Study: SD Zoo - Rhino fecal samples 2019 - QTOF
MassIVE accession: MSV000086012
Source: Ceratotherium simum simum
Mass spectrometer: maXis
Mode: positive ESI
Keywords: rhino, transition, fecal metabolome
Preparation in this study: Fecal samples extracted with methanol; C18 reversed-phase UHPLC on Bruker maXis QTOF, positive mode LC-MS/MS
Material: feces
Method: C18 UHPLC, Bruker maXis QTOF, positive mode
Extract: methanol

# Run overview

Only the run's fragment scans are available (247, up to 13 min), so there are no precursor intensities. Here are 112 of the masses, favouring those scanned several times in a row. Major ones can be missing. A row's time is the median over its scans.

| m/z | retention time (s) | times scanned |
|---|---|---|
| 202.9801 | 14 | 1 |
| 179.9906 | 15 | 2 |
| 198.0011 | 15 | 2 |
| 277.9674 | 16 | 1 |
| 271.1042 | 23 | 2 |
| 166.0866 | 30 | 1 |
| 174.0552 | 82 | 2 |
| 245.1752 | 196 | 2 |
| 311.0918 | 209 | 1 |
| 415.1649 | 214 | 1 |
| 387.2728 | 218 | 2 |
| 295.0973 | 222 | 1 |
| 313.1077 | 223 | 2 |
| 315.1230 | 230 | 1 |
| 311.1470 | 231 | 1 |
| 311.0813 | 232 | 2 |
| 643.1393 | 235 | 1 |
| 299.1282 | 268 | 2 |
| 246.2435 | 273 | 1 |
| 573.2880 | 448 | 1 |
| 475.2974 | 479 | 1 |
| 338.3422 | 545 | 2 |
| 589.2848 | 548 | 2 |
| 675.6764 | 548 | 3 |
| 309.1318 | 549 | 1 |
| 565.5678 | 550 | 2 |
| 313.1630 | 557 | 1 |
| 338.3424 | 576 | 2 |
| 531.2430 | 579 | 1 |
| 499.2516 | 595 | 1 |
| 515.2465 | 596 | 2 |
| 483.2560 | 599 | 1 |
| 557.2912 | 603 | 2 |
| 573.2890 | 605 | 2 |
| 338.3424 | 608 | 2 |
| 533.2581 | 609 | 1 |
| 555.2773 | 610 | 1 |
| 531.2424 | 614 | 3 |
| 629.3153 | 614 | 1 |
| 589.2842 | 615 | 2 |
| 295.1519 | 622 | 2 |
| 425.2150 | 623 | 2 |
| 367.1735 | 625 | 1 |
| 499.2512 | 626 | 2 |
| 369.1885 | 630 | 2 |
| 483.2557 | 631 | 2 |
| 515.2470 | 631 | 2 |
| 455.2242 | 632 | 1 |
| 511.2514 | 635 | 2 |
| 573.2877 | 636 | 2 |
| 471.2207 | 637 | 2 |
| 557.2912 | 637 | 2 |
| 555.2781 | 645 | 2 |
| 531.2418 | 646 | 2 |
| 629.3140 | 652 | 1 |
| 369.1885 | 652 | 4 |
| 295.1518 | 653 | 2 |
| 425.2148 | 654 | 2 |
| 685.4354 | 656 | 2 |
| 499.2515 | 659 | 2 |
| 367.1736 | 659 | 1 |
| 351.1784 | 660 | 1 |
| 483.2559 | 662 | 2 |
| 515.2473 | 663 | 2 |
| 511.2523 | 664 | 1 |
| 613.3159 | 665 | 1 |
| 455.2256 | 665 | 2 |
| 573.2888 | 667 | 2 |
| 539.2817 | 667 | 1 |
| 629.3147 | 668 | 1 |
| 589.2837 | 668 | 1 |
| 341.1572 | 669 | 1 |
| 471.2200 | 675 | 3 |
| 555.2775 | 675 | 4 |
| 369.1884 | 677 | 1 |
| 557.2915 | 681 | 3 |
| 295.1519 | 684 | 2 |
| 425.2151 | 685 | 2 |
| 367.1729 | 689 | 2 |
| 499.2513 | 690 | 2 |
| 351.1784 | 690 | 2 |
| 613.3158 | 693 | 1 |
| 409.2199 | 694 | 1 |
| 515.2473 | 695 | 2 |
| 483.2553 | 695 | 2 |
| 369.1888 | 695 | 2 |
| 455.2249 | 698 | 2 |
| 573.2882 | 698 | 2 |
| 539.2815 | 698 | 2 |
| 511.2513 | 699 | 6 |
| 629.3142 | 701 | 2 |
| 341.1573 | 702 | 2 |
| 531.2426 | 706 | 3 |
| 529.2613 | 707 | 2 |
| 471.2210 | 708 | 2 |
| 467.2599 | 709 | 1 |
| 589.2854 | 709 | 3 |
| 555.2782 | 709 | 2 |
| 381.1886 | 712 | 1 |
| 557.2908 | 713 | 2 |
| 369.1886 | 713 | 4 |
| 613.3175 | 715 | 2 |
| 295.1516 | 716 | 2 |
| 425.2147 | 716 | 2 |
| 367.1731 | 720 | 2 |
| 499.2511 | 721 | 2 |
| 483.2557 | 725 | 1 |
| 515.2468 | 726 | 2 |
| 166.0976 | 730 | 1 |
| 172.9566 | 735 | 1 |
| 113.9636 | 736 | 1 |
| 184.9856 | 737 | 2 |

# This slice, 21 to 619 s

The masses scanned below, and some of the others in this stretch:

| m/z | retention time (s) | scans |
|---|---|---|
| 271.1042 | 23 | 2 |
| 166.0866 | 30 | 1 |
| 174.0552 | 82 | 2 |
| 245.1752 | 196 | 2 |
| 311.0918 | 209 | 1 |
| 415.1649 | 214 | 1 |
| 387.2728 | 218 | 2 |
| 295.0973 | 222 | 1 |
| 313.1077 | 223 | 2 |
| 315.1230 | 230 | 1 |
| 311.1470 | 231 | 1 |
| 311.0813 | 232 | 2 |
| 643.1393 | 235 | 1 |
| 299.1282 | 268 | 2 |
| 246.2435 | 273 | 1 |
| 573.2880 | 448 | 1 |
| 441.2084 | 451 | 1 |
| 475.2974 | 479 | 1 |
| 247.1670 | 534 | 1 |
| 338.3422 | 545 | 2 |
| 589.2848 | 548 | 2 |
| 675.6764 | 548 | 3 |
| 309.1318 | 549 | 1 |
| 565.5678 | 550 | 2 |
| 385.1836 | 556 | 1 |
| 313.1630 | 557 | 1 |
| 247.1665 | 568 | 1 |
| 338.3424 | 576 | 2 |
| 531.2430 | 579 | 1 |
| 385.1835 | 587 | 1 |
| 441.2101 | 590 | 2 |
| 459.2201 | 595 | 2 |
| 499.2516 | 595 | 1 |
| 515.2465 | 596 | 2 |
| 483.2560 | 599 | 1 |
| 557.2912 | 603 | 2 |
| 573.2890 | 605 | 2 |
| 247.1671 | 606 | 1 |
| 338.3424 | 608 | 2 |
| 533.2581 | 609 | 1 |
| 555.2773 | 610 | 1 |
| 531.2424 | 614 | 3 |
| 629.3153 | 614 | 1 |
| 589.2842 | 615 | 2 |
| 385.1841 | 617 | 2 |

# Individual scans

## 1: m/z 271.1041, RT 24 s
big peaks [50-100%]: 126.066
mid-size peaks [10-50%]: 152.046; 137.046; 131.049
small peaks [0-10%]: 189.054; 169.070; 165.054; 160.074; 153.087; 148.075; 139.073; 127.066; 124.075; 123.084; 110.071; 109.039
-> Candidate ion formulas, none certain: C10H15N4O5+, score 0.73. The first would be C10H14N4O5 as [M+H]+. Under C10H15N4O5+: fragment formulas: 152.046 C6H6N3O2+, 126.066 C5H8N3O+, 109.039 C5H5N2O+. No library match.

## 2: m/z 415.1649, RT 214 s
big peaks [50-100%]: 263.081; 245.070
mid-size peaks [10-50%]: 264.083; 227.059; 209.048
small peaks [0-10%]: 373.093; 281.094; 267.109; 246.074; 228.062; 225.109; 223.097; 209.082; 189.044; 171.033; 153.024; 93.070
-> Candidate ion formulas, none certain: C17H27N4O6S+, score 0.10. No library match.

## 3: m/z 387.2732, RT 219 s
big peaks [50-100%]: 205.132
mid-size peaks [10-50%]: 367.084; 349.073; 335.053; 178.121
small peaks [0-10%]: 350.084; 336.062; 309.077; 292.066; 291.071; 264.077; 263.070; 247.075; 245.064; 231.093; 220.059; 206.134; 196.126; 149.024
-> Tentative composition C20H36N4NaO2+. This scan alone may not settle the call.
Assigned peaks:
  178.121: C9H17NNaO+
  205.132: C10H18N2NaO+

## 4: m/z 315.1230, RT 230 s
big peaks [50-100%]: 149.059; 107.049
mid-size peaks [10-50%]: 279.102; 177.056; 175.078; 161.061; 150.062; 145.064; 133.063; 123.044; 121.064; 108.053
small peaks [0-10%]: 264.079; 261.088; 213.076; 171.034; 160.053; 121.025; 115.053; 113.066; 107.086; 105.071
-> Ion C18H19O5+, likely [M+H]+ of C18H18O5; structure open.
Assigned peaks:
  107.049: C7H7O+
  107.086: C8H11+
  115.053: C9H7+
  145.064: C10H9O+
  149.059: C9H9O2+
  177.056: C10H9O3+
  213.076: C10H13O5+
  279.102: C18H15O3+ (2 H2O lost)
Ranked candidates for C18H18O5 [M+H]+:
  23% 4-Hydroxyenterolactone, O=C1OCC(Cc2cccc(O)c2)C1Cc1ccc(O)c(O)c1
  20% 4'-Hydroxyenterolactone, O=C1OCC(Cc2ccc(O)c(O)c2)C1Cc1cccc(O)c1
  6% 5-Hydroxyenterolactone, O=C1OCC(Cc2cccc(O)c2)C1Cc1cc(O)cc(O)c1
  5% 2'-Hydroxyenterolactone, O=C1OCC(Cc2cccc(O)c2O)C1Cc1cccc(O)c1
  46% something else

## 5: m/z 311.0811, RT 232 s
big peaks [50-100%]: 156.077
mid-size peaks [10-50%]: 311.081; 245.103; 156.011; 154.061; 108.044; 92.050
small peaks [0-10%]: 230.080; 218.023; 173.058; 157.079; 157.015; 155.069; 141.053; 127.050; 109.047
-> [M+H]+ of C12H14N4O4S, probably Sulfadimethoxine, COc1cc(NS(=O)(=O)c2ccc(N)cc2)nc(OC)n1.
Assigned peaks:
  92.050: C6H6N+ from *c1ccc(N)cc1
  108.044: C6H6NO+
  127.050: C5H7N2O2+
  154.061: C6H8N3O2+ from *Nc1cc(OC)nc(OC)n1
  156.011: C6H6NO2S+ from *S(=O)(=O)c1ccc(N)cc1
  156.077: C6H10N3O2+ from *Nc1cc(OC)nc(OC)n1
  218.023: C6H8N3O4S+ from *S(=O)(=O)Nc1cc(OC)nc(OC)n1
  245.103: C12H13N4O2+ (H2O2S lost)
  311.081: C12H15N4O4S+ (precursor)
Ranked candidates for C12H14N4O4S [M+H]+:
  79% Sulfadimethoxine, COc1cc(NS(=O)(=O)c2ccc(N)cc2)nc(OC)n1
  9% sulphamoprine, COc1cc(OC)nc(NS(=O)(=O)c2ccc(N)cc2)n1
  5% Sulfadoxine, COc1ncnc(NS(=O)(=O)c2ccc(N)cc2)c1OC
  7% something else

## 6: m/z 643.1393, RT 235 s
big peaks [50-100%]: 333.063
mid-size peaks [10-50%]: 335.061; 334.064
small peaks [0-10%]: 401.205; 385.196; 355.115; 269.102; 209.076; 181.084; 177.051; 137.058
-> Comes out with scan 5, and the two masses fit one molecule, C12H14N4O4S, as [M+H]+ there and [2M+Na]+ here. The ion is then C24H28N8NaO8S2+.

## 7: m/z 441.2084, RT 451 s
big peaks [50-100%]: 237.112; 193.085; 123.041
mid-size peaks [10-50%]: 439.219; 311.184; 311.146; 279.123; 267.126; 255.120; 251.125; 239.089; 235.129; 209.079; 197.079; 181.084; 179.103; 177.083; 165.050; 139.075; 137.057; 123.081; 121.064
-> Ion C20H34NaO9+, likely [M+Na]+ of C20H34O9; structure open. This scan alone may not settle the call.
Assigned peaks:
  123.081: C8H11O+
  139.075: C8H11O2+
  251.125: C12H20NaO4+
  311.146: C14H24NaO6+

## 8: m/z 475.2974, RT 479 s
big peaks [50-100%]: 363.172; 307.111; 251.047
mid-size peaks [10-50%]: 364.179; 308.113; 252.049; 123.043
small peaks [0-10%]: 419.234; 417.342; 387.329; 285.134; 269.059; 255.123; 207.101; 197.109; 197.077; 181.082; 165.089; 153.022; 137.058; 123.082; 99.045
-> Ion C28H44O4P+, likely [M+H]+ of C28H43O4P; structure open.
Assigned peaks:
  251.047: C12H12O4P+
  307.111: C16H20O4P+
  363.172: C20H28O4P+
  419.234: C24H36O4P+ (C4H8 lost)

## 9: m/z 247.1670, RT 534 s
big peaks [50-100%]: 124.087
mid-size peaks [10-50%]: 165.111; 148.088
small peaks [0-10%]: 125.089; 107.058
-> Tentative composition C12H19N6+.
Assigned peaks:
  124.087: C6H10N3+
  148.088: C8H10N3+ (C4H9N3 lost)

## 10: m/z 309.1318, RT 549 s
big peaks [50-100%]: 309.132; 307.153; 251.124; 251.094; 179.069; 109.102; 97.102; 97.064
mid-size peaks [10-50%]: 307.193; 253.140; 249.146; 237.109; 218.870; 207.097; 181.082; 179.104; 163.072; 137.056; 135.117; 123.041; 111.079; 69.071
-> Tentative composition C14H22NaO6+. This scan alone may not settle the call.
Assigned peaks:
  69.071: C5H9+
  97.064: C6H9O+
  97.102: C7H13+
  109.102: C8H13+
  111.079: C5H12NaO+
  135.117: C10H15+
  251.124: C12H20NaO4+ (C2H2O2 lost)
  309.132: C14H22NaO6+ (precursor)

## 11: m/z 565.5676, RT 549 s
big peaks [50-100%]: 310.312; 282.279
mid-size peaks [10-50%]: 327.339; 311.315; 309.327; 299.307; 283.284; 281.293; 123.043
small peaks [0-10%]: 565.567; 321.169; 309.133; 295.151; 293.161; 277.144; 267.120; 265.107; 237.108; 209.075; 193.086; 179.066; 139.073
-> Tentatively N-[2-(hexadecanoylamino)ethyl]octadecanamide, CCCCCCCCCCCCCCCCCC(=O)NCCNC(=O)CCCCCCCCCCCCCCC or a related isomer (C36H72N2O2, [M+H]+). This scan alone may not settle the call.
Assigned peaks:
  282.279: C18H36NO+
  299.307: C18H39N2O+
  309.327: C20H41N2+
  310.312: C20H40NO+
  327.339: C20H43N2O+
  565.567: C36H73N2O2+ (precursor)

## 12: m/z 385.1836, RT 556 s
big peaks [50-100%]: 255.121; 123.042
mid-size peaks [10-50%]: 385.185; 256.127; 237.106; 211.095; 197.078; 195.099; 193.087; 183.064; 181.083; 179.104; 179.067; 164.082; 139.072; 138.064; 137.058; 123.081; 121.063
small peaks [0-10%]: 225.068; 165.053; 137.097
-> Tentative composition C17H30NaO8+.
Assigned peaks:
  123.081: C8H11O+
  137.097: C9H13O+
  139.072: C6H12NaO2+
  385.185: C17H30NaO8+ (precursor)

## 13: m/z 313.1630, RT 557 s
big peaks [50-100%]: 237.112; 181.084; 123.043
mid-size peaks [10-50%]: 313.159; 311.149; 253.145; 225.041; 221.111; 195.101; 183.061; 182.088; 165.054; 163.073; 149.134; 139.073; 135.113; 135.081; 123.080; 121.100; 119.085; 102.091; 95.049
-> Ion C14H26NaO6+, likely [M+Na]+ of C14H26O6; structure open. This scan alone may not settle the call.
Assigned peaks:
  95.049: C6H7O+
  119.085: C9H11+
  121.100: C9H13+
  123.080: C8H11O+
  135.081: C9H11O+
  139.073: C6H12NaO2+
  313.159: C14H26NaO6+ (precursor)

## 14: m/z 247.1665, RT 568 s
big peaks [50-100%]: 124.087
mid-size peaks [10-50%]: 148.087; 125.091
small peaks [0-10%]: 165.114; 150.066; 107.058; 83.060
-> Tentative composition C12H19N6+.
Assigned peaks:
  83.060: C4H7N2+
  124.087: C6H10N3+
  148.087: C8H10N3+ (C4H9N3 lost)
  165.114: C8H13N4+ (C4H6N2 lost)

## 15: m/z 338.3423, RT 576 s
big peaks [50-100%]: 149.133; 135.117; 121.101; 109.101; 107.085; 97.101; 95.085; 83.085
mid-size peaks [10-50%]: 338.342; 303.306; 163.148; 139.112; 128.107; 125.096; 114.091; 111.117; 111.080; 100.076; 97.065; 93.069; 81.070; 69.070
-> Ion C22H44NO+, likely [M+H]+ of C22H43NO; structure open.
Assigned peaks:
  69.070: C5H9+
  81.070: C6H9+
  83.085: C6H11+
  93.069: C7H9+
  95.085: C7H11+
  97.065: C6H9O+
  97.101: C7H13+
  100.076: C5H10NO+
  107.085: C8H11+
  109.101: C8H13+
  111.080: C7H11O+
  111.117: C8H15+
  114.091: C6H12NO+
  121.101: C9H13+
  125.096: C8H13O+
  128.107: C7H14NO+
  135.117: C10H15+
  139.112: C9H15O+
  149.133: C11H17+
  163.148: C12H19+
  303.306: C22H39+ (H2O + NH3 lost)
  338.342: C22H44NO+ (precursor)

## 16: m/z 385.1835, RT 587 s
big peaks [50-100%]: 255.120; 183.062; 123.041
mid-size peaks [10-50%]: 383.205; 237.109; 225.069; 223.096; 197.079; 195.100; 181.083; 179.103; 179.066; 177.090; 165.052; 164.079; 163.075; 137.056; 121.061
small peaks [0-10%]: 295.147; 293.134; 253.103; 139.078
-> Tentative composition C17H30NaO8+.
Assigned peaks:
  253.103: C11H18NaO5+
  293.134: C14H22NaO5+ (C3H8O3 lost)

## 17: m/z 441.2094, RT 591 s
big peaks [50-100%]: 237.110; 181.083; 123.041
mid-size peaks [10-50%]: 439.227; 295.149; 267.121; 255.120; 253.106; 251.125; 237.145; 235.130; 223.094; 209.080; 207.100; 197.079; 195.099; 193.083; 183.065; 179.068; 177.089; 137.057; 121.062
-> Tentative composition C20H34NaO9+. This scan alone may not settle the call.
Assigned peaks:
  207.100: C10H16NaO3+
  237.145: C12H22NaO3+
  251.125: C12H20NaO4+

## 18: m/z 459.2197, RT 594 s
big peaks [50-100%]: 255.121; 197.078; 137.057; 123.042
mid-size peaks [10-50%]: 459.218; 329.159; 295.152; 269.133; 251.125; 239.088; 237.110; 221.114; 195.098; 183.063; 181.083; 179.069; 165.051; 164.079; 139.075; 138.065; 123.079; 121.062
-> Tentative composition C20H36NaO10+. This ion alone may not settle the call.
Assigned peaks:
  123.079: C6H12NaO+
  139.075: C8H11O2+
  221.114: C11H18NaO3+
  251.125: C12H20NaO4+
  459.218: C20H36NaO10+ (precursor)

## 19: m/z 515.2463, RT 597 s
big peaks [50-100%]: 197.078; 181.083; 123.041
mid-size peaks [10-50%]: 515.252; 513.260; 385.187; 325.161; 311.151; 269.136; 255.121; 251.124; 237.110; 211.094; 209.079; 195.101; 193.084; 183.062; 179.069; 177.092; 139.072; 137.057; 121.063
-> Tentative composition C23H40NaO11+. This scan alone may not settle the call.
Assigned peaks:
  139.072: C6H12NaO2+
  211.094: C9H16NaO4+
  251.124: C12H20NaO4+
  269.136: C12H22NaO5+
  311.151: C16H23O6+
  325.161: C15H26NaO6+
  515.252: C23H40NaO11+ (precursor)

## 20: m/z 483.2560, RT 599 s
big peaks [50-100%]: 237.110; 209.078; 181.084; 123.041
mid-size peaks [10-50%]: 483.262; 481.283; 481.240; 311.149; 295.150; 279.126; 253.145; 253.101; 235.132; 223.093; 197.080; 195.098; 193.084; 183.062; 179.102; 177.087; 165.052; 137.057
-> Tentative composition C23H40NaO9+. This scan alone may not settle the call.

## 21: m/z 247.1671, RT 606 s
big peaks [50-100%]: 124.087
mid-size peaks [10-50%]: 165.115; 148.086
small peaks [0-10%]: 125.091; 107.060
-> Tentative composition C12H19N6+.
Assigned peaks:
  107.060: C6H7N2+
  124.087: C6H10N3+
  148.086: C8H10N3+ (C4H9N3 lost)
  165.115: C8H13N4+ (C4H6N2 lost)

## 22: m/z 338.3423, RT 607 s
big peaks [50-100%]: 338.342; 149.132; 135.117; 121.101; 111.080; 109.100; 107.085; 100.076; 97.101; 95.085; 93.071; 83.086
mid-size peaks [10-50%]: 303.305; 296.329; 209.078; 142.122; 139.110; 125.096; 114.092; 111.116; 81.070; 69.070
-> Ion C22H44NO+, likely [M+H]+ of C22H43NO; structure open.
Assigned peaks:
  69.070: C5H9+
  81.070: C6H9+
  83.086: C6H11+
  93.071: C7H9+
  95.085: C7H11+
  97.101: C7H13+
  100.076: C5H10NO+
  107.085: C8H11+
  109.100: C8H13+
  111.080: C7H11O+
  111.116: C8H15+
  114.092: C6H12NO+
  121.101: C9H13+
  125.096: C8H13O+
  135.117: C10H15+
  142.122: C8H16NO+
  149.132: C11H17+
  296.329: C20H42N+ (C2H2O lost)
  303.305: C22H39+ (H2O + NH3 lost)
  338.342: C22H44NO+ (precursor)

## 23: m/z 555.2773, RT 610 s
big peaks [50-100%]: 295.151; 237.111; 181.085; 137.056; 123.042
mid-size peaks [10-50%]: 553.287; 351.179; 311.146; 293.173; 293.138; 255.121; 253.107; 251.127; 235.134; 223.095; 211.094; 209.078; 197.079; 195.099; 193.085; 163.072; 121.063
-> Candidate ion formulas, none certain: C26H44NaO11+, score 0.13. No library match.

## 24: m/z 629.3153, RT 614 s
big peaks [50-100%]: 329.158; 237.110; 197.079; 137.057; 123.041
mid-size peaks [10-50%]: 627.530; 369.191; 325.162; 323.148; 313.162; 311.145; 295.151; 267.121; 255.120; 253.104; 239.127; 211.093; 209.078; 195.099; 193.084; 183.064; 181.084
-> Candidate ion formulas, none certain: C29H50NaO13+, score 0.11. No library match.

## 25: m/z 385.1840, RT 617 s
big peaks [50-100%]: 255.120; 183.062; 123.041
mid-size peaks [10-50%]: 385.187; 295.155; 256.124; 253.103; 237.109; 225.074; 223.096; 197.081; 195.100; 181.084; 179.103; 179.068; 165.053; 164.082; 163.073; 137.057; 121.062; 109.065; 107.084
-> Tentative composition C17H30NaO8+.
Assigned peaks:
  109.065: C7H9O+
  225.074: C9H14NaO5+
  253.103: C11H18NaO5+
  385.187: C17H30NaO8+ (precursor)

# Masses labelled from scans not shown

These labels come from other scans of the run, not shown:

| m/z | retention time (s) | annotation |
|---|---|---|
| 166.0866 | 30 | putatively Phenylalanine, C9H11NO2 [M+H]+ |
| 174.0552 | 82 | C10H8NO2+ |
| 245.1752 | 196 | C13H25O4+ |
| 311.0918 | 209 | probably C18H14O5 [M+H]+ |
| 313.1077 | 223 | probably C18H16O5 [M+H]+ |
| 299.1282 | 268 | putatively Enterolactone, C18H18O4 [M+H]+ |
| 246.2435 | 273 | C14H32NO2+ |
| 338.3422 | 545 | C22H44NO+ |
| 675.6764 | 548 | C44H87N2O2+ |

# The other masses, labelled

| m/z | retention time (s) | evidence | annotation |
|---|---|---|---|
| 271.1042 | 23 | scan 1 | unlabelled |
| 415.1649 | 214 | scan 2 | unlabelled |
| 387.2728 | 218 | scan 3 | tentatively C20H36N4NaO2+ |
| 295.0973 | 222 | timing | probably [M+H-H2O]+ of the molecule that gives 313.1077 (C18H16O5) |
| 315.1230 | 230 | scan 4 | probably C18H18O5 [M+H]+ |
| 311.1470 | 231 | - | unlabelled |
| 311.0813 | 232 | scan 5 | likely Sulfadimethoxine, C12H14N4O4S [M+H]+, often an added standard |
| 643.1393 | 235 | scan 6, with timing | probably [2M+Na]+ of the molecule that gives 311.0813 (likely Sulfadimethoxine), often an added standard |
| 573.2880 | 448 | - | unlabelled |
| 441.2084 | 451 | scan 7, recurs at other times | probably C20H34O9 [M+Na]+ (perhaps background, or a peak's tail) |
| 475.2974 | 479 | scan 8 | probably C28H43O4P [M+H]+ |
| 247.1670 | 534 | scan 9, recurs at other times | tentatively C12H19N6+ (perhaps background, or a peak's tail) |
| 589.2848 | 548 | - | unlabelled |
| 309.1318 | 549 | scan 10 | tentatively C14H22NaO6+ |
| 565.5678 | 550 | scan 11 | tentatively N-[2-(hexadecanoylamino)ethyl]octadecanamide or an isomer, C36H72N2O2 [M+H]+, usually a lab contaminant |
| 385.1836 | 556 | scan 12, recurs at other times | tentatively C17H30NaO8+ (perhaps background, or a peak's tail) |
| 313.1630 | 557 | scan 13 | probably C14H26O6 [M+Na]+ |
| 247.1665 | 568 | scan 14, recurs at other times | tentatively C12H19N6+ (perhaps background, or a peak's tail) |
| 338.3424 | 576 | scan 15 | probably C22H43NO [M+H]+ |
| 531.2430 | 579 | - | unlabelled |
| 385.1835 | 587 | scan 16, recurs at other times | tentatively C17H30NaO8+ (perhaps background, or a peak's tail) |
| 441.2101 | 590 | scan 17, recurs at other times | tentatively C20H34NaO9+ (perhaps background, or a peak's tail) |
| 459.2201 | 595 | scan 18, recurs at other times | tentatively C20H36NaO10+ (perhaps background, or a peak's tail) |
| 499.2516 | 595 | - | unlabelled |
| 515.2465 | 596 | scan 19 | tentatively C23H40NaO11+ |
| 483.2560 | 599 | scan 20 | tentatively C23H40NaO9+ |
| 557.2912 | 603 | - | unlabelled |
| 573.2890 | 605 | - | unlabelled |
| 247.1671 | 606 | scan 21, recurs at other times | tentatively C12H19N6+ (perhaps background, or a peak's tail) |
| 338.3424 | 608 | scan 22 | probably C22H43NO [M+H]+ |
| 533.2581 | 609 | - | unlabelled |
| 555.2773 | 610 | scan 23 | unlabelled |
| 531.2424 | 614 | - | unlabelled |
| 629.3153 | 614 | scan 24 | unlabelled |
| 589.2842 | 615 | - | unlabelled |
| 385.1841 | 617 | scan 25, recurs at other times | tentatively C17H30NaO8+ (perhaps background, or a peak's tail) |

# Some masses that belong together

- At 223 s, 2 masses probably come from one molecule, C18H16O5: 313.1077 [M+H]+ and 295.0973 [M+H-H2O]+.
- At 232 s, 2 masses probably come from one molecule, likely Sulfadimethoxine (C12H14N4O4S), often an added standard: 311.0813 [M+H]+ and 643.1393 [2M+Na]+.